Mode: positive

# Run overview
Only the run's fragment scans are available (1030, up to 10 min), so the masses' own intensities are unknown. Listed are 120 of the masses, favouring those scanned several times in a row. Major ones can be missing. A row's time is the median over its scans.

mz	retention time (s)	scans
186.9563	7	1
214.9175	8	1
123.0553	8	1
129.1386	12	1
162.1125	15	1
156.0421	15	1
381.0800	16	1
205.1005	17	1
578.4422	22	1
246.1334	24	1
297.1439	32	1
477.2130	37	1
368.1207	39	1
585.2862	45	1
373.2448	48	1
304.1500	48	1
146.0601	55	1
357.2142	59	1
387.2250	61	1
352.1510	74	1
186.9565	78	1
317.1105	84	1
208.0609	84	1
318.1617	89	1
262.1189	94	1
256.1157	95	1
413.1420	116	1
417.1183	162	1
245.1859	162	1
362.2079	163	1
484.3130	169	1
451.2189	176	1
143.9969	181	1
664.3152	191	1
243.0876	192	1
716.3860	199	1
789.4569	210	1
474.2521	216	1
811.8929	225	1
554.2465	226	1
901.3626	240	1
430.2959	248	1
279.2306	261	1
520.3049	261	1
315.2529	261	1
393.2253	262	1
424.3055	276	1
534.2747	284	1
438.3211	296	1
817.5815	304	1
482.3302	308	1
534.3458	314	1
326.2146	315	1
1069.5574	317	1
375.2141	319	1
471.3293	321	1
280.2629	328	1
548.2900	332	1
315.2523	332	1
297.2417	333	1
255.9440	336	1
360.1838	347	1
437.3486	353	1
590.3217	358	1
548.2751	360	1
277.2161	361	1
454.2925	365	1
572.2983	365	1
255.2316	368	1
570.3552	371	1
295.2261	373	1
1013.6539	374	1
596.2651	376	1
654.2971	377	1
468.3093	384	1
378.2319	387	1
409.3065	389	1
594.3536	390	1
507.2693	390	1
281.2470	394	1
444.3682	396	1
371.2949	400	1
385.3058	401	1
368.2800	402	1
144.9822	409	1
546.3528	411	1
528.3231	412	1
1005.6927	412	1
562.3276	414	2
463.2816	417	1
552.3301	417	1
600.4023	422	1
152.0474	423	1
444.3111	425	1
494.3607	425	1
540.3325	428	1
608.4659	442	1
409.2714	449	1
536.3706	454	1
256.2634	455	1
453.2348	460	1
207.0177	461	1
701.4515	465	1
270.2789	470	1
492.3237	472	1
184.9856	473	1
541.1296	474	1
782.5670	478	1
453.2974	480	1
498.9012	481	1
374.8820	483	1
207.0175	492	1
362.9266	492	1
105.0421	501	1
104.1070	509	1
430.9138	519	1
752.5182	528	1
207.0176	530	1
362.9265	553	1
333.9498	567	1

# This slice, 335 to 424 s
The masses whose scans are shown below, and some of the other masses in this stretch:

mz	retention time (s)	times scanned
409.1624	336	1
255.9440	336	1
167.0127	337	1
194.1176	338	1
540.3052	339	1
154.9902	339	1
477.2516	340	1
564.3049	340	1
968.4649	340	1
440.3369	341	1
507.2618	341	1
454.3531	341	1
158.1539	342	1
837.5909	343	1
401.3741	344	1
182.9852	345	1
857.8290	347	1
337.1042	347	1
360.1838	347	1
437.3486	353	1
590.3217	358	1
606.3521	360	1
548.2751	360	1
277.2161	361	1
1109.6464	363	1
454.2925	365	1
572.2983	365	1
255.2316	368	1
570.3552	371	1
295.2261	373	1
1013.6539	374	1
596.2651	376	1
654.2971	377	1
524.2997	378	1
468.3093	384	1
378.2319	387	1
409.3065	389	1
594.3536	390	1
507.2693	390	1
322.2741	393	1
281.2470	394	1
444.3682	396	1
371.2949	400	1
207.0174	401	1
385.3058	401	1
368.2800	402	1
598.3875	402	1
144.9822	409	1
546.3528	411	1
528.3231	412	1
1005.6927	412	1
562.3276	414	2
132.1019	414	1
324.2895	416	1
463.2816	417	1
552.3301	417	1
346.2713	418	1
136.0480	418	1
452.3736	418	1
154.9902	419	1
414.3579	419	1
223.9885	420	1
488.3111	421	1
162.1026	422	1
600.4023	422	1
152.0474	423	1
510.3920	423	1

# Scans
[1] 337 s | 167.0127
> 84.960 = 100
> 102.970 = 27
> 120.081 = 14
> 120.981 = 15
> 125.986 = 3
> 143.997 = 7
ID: Reads as calcium adduct ion (CaC5H7N2O2+). Confidence 0.86.

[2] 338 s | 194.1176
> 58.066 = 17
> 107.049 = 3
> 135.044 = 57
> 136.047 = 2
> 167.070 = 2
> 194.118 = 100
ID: [M]+ of C11H16NO2; best candidate, uncertain: (4-carboxyphenyl)methyl-trimethylazanium, C[N+](C)(C)Cc1ccc(C(=O)O)cc1. Confidence 0.58.
Structure candidates for C11H16NO2 [M]+, most likely first:
- (4-carboxyphenyl)methyl-trimethylazanium, C[N+](C)(C)Cc1ccc(C(=O)O)cc1 (58%)
- (3-carboxyphenyl)methyl-trimethylazanium, C[N+](C)(C)Cc1cccc(C(=O)O)c1 (6%)
- none of these (36%)
Assigned peaks:
- m/z 58.066 C3H8N+
- m/z 107.049 C7H7O+ (loss of C4H9NO)
- m/z 135.044 C8H7O2+ (loss of C3H9N)
- m/z 194.118 C11H16NO2+ precursor

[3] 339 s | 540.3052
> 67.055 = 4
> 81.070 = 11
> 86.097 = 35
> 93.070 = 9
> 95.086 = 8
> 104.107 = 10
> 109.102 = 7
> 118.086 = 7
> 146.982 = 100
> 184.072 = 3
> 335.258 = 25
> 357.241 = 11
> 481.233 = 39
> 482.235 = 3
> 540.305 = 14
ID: A weak lead: LPC 18:3, C26H48NO7P, [M+Na]+. Confidence 0.64.
Assigned peaks:
- m/z 81.070 C6H9+
- m/z 86.097 C5H12N+
- m/z 93.070 C7H9+
- m/z 95.086 C7H11+
- m/z 104.107 C5H14NO+
- m/z 109.102 C8H13+
- m/z 118.086 C5H12NO2+
- m/z 146.982 C2H5NaO4P+
- m/z 335.258 C21H35O3+
- m/z 481.233 C23H39NaO7P+ (loss of C3H9N)
- m/z 540.305 C26H48NNaO7P+ precursor

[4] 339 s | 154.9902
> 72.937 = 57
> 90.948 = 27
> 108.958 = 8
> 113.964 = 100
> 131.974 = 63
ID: Likely inorganic or metal-containing ion. Confidence 0.80.

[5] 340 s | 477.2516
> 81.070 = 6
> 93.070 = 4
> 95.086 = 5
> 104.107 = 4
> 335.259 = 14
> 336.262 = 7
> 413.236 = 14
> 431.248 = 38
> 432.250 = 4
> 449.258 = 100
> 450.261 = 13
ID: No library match. Candidate ion formulas, none certain: C25H38N2O5P+, score 0.54. Top candidate: [M+H]+ of C25H37N2O5P. Under C25H38N2O5P+: fragment formulas: 449.258 C24H38N2O4P+, 431.248 C24H36N2O3P+, 104.107 C5H14NO+, 95.086 C7H11+, 93.070 C7H9+, 81.070 C6H9+. Mass differences fit CO to 449.258, CH2O2 to 431.248, CH2O2 + H2O to 413.236.

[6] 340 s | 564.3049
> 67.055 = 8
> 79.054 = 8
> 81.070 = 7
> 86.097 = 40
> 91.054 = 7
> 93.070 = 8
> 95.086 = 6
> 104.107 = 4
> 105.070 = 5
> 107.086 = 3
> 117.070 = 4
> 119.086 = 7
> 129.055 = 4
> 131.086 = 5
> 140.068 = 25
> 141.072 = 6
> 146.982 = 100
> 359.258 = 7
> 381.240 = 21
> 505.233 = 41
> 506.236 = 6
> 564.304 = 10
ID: Probably LPC 20:5, C28H48NO7P, as [M+Na]+. Confidence 0.81.
Assigned peaks:
- m/z 67.055 C5H7+
- m/z 79.054 C6H7+
- m/z 81.070 C6H9+
- m/z 86.097 C5H12N+
- m/z 91.054 C7H7+
- m/z 93.070 C7H9+
- m/z 95.086 C7H11+
- m/z 105.070 C8H9+
- m/z 119.086 C9H11+
- m/z 131.086 C10H11+
- m/z 140.068 C5H11NNaO2+
- m/z 146.982 C2H5NaO4P+
- m/z 359.258 C23H35O3+
- m/z 505.233 C25H39NaO7P+ (loss of C3H9N)
- m/z 564.304 C28H48NNaO7P+ precursor

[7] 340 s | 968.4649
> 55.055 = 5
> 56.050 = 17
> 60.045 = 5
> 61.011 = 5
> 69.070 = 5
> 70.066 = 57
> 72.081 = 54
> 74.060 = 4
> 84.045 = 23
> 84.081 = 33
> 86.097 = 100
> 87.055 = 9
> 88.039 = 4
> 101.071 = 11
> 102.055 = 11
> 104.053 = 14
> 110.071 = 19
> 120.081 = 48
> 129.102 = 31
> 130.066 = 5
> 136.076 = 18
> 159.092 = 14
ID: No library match. No formula scored well. Fragments with one fitting formula: 159.092 C10H11N2+, 136.076 C8H10NO+, 129.102 C6H13N2O+, 120.081 C8H10N+, 110.071 C5H8N3+, 102.055 C4H8NO2+, 101.071 C4H9N2O+, 87.055 C3H7N2O+, 86.097 C5H12N+, 84.081 C5H10N+, 84.045 C4H6NO+, 72.081 C4H10N+, 70.066 C4H8N+, 56.050 C3H6N+. Often a marker: 136.076 (tyrosine immonium), 120.081 (phenylalanine immonium), 110.071 (histidine immonium); isomers are possible.

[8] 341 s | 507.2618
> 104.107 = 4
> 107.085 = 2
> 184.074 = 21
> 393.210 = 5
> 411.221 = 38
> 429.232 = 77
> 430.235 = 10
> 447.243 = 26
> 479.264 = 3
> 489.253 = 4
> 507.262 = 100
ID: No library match. Candidate ion formulas, none certain: C31H36N2NaO3+, score 0.13. Fragments with one fitting formula: 104.107 C5H14NO+.

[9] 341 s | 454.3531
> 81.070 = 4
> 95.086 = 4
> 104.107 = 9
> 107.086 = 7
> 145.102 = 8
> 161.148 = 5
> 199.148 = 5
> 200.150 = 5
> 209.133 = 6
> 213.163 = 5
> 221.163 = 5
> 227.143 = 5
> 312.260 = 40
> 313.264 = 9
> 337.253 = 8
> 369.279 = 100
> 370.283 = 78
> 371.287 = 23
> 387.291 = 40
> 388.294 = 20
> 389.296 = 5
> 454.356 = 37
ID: C26H48NO5+; most likely C26H44O5 as [M+NH4]+. No structure assigned.

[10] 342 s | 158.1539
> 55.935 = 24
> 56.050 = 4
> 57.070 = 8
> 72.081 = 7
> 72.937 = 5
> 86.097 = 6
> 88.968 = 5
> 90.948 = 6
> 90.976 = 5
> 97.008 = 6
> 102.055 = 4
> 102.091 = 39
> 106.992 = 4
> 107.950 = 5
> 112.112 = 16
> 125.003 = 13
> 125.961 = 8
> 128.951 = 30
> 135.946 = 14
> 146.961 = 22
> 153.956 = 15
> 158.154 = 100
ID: C9H20NO+; most likely C9H19NO as [M+H]+. No structure assigned.

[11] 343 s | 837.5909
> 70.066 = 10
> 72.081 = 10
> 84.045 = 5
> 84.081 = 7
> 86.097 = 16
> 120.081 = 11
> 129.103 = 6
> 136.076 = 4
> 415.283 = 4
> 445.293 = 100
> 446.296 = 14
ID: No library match. No formula scored well. Fragments with one fitting formula: 129.103 C6H13N2O+, 120.081 C8H10N+, 86.097 C5H12N+, 84.081 C5H10N+, 84.045 C4H6NO+, 72.081 C4H10N+, 70.066 C4H8N+. Often a marker: 86.097 (leucine or isoleucine immonium); isomers are possible.

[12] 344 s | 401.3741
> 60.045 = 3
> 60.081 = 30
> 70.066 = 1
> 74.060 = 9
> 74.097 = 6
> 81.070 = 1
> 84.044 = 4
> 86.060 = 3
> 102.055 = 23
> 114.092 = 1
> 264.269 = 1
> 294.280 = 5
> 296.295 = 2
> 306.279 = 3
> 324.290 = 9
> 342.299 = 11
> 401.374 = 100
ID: Ion formula probably C23H49N2O3+. Confidence 0.74.
Assigned peaks:
- m/z 60.045 C2H6NO+
- m/z 60.081 C3H10N+
- m/z 74.060 C3H8NO+
- m/z 74.097 C4H12N+
- m/z 81.070 C6H9+
- m/z 84.044 C4H6NO+
- m/z 86.060 C4H8NO+
- m/z 102.055 C4H8NO2+
- m/z 114.092 C6H12NO+
- m/z 296.295 C19H38NO+
- m/z 306.279 C20H36NO+
- m/z 324.290 C20H38NO2+
- m/z 342.299 C20H40NO3+ (loss of C3H9N)
- m/z 401.374 C23H49N2O3+ precursor

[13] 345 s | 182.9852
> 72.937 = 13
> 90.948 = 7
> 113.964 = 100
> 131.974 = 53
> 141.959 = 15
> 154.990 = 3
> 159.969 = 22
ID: Likely inorganic or metal-containing ion. Confidence 0.80.

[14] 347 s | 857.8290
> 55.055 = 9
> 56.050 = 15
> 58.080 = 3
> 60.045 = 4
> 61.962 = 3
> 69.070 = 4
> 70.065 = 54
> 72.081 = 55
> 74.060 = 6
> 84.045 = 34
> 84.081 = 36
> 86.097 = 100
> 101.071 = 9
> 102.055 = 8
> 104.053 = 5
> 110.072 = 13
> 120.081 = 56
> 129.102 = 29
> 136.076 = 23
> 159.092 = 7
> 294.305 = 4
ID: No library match. No formula scored well. Fragments with one fitting formula: 159.092 C10H11N2+, 136.076 C8H10NO+, 129.102 C6H13N2O+, 120.081 C8H10N+, 102.055 C4H8NO2+, 101.071 C4H9N2O+, 86.097 C5H12N+, 84.081 C5H10N+, 84.045 C4H6NO+, 74.060 C3H8NO+, 72.081 C4H10N+, 70.065 C4H8N+, 56.050 C3H6N+, 55.055 C4H7+. Often a marker: 136.076 (tyrosine immonium), 120.081 (phenylalanine immonium), 86.097 (leucine or isoleucine immonium); isomers are possible.

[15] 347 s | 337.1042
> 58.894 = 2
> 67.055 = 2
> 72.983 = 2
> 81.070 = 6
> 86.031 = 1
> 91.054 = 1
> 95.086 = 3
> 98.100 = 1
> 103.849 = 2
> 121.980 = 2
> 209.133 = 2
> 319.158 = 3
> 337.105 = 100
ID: Ion formula probably C18H18NaO5+. This scan alone may not settle the call. Confidence 0.76.
Assigned peaks:
- m/z 67.055 C5H7+
- m/z 81.070 C6H9+
- m/z 91.054 C7H7+
- m/z 95.086 C7H11+
- m/z 209.133 C16H17+
- m/z 337.105 C18H18NaO5+ precursor

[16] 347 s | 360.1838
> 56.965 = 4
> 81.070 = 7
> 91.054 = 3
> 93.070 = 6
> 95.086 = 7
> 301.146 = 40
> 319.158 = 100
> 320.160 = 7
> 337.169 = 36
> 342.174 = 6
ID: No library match. No formula scored well. Fragments with one fitting formula: 95.086 C7H11+, 93.070 C7H9+, 81.070 C6H9+.

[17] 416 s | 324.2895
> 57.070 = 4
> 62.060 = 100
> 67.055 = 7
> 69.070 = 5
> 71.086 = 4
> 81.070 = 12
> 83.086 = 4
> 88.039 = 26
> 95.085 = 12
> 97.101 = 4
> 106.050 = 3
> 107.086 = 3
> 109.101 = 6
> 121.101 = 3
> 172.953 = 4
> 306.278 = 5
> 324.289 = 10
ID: A weak lead: NAE 18:2, C20H37NO2, [M+H]+. Confidence 0.67.
Assigned peaks:
- m/z 62.060 C2H8NO+
- m/z 67.055 C5H7+
- m/z 69.070 C5H9+
- m/z 81.070 C6H9+
- m/z 88.039 C3H6NO2+
- m/z 95.085 C7H11+
- m/z 109.101 C8H13+
- m/z 324.289 C20H38NO2+ precursor

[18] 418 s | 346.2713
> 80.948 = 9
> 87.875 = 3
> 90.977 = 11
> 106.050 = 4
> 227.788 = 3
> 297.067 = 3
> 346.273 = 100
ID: Comes out with scan 17, and together they fit one molecule, C20H37NO2, as [M+H]+ there and [M+Na]+ here. The ion is then C20H37NNaO2+.

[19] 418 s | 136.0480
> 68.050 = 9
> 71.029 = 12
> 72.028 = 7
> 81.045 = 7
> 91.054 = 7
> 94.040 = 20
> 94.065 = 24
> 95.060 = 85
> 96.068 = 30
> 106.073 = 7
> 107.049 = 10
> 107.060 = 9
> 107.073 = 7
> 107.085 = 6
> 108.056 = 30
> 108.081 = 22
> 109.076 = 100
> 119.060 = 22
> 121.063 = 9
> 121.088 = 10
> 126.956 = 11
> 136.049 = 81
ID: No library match. No formula scored well. Fragments with one fitting formula: 94.040 C4H4N3+, 81.045 C4H5N2+, 68.050 C4H6N+.

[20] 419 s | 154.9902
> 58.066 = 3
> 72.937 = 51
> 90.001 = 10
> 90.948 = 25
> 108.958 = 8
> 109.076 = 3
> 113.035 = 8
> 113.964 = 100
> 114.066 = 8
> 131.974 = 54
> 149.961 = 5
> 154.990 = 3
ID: Likely inorganic or metal-containing ion. Confidence 0.80.

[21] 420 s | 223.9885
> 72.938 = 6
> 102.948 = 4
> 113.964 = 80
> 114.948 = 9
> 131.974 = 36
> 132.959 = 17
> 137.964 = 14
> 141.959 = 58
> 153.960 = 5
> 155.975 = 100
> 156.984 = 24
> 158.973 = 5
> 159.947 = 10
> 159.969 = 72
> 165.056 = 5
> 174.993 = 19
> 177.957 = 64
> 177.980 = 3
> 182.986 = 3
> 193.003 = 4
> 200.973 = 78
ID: Likely inorganic or metal-containing ion. Confidence 0.80.

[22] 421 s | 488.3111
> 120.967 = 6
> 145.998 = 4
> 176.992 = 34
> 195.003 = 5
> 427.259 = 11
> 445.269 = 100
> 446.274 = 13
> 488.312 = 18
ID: Probably LPE O-18:1, C23H48NO6P, as [M+Na]+. Confidence 0.72.
Assigned peaks:
- m/z 176.992 C3H7NaO5P+
- m/z 195.003 C3H9NaO6P+
- m/z 427.259 C21H41NaO5P+ (loss of C2H7NO)
- m/z 445.269 C21H43NaO6P+ (loss of C2H5N)
- m/z 488.312 C23H48NNaO6P+ precursor

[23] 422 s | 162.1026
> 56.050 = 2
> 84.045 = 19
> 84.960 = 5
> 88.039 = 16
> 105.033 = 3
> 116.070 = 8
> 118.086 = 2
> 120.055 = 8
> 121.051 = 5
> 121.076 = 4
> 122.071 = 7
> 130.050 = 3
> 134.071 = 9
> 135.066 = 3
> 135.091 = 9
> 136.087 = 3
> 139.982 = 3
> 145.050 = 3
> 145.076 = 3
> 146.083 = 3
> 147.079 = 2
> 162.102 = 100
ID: Composition C9H12N3+; not identified further. This scan alone may not settle the call.

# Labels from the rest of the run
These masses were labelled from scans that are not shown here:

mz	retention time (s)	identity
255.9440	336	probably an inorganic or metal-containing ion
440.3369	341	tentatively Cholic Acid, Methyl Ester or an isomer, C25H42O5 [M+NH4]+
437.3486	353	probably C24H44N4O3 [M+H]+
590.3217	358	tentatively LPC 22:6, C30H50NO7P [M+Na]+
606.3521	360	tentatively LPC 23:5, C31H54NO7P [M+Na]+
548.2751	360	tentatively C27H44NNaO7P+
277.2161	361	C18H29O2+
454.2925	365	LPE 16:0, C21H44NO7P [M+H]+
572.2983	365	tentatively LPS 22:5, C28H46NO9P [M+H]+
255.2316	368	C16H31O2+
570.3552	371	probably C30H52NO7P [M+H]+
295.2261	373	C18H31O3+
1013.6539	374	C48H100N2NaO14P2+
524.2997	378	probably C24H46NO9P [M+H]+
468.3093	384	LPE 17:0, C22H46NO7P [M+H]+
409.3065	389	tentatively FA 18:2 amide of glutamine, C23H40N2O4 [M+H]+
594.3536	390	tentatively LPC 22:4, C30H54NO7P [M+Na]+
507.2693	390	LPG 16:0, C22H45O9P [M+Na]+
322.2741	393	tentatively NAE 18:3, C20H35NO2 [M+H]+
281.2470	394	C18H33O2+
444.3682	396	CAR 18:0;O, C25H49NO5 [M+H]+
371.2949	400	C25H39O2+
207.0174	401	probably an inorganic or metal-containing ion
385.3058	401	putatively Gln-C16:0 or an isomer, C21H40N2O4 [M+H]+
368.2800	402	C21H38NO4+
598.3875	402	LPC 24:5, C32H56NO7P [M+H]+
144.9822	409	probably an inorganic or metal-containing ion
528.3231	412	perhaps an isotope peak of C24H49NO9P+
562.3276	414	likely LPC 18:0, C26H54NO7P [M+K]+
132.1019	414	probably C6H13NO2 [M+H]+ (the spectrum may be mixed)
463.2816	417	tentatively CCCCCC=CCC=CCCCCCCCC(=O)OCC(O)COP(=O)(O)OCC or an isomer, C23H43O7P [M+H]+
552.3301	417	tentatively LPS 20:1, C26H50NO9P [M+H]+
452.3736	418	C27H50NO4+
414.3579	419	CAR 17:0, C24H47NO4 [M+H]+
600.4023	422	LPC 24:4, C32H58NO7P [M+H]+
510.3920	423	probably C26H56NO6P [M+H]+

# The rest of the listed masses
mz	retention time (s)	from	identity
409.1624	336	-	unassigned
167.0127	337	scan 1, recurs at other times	probably a calcium adduct ion (perhaps background, or a peak's tail)
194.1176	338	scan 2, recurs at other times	tentatively (4-carboxyphenyl)methyl-trimethylazanium, C11H16NO2 [M]+, usually a lab contaminant (perhaps background, or a peak's tail)
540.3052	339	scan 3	tentatively LPC 18:3, C26H48NO7P [M+Na]+
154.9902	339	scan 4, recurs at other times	probably an inorganic or metal-containing ion (perhaps background, or a peak's tail)
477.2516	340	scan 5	unassigned
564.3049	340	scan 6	likely LPC 20:5, C28H48NO7P [M+Na]+
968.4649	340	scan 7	unassigned
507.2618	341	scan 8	unassigned
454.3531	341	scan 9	probably C26H44O5 [M+NH4]+
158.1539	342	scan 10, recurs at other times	probably C9H19NO [M+H]+ (perhaps background, or a peak's tail)
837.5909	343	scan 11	unassigned
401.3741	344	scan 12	tentatively C23H49N2O3+
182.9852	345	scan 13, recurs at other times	probably an inorganic or metal-containing ion (perhaps background, or a peak's tail)
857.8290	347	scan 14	unassigned
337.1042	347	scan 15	tentatively C18H18NaO5+
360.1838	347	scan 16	unassigned
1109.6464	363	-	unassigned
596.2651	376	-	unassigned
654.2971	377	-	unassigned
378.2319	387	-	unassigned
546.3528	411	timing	probably [M+Na]+ of the molecule that gives 562.3276 (likely LPC 18:0)
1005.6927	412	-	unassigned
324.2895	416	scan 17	tentatively NAE 18:2, C20H37NO2 [M+H]+
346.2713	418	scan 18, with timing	probably [M+Na]+ of the molecule that gives 324.2895 (tentatively NAE 18:2)
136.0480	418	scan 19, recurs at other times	unassigned (perhaps background, or a peak's tail)
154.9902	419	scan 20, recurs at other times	probably an inorganic or metal-containing ion (perhaps background, or a peak's tail)
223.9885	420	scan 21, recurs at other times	probably an inorganic or metal-containing ion (perhaps background, or a peak's tail)
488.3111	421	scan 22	likely LPE O-18:1, C23H48NO6P [M+Na]+
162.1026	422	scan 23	probably C9H12N3+
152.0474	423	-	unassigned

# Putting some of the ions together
- At 414 s, 2 masses probably come from one molecule, likely LPC 18:0 (C26H54NO7P): 562.3276 [M+K]+ and 546.3528 [M+Na]+.
- At 416 s, 2 masses probably come from one molecule, tentatively NAE 18:2 (C20H37NO2): 324.2895 [M+H]+ and 346.2713 [M+Na]+.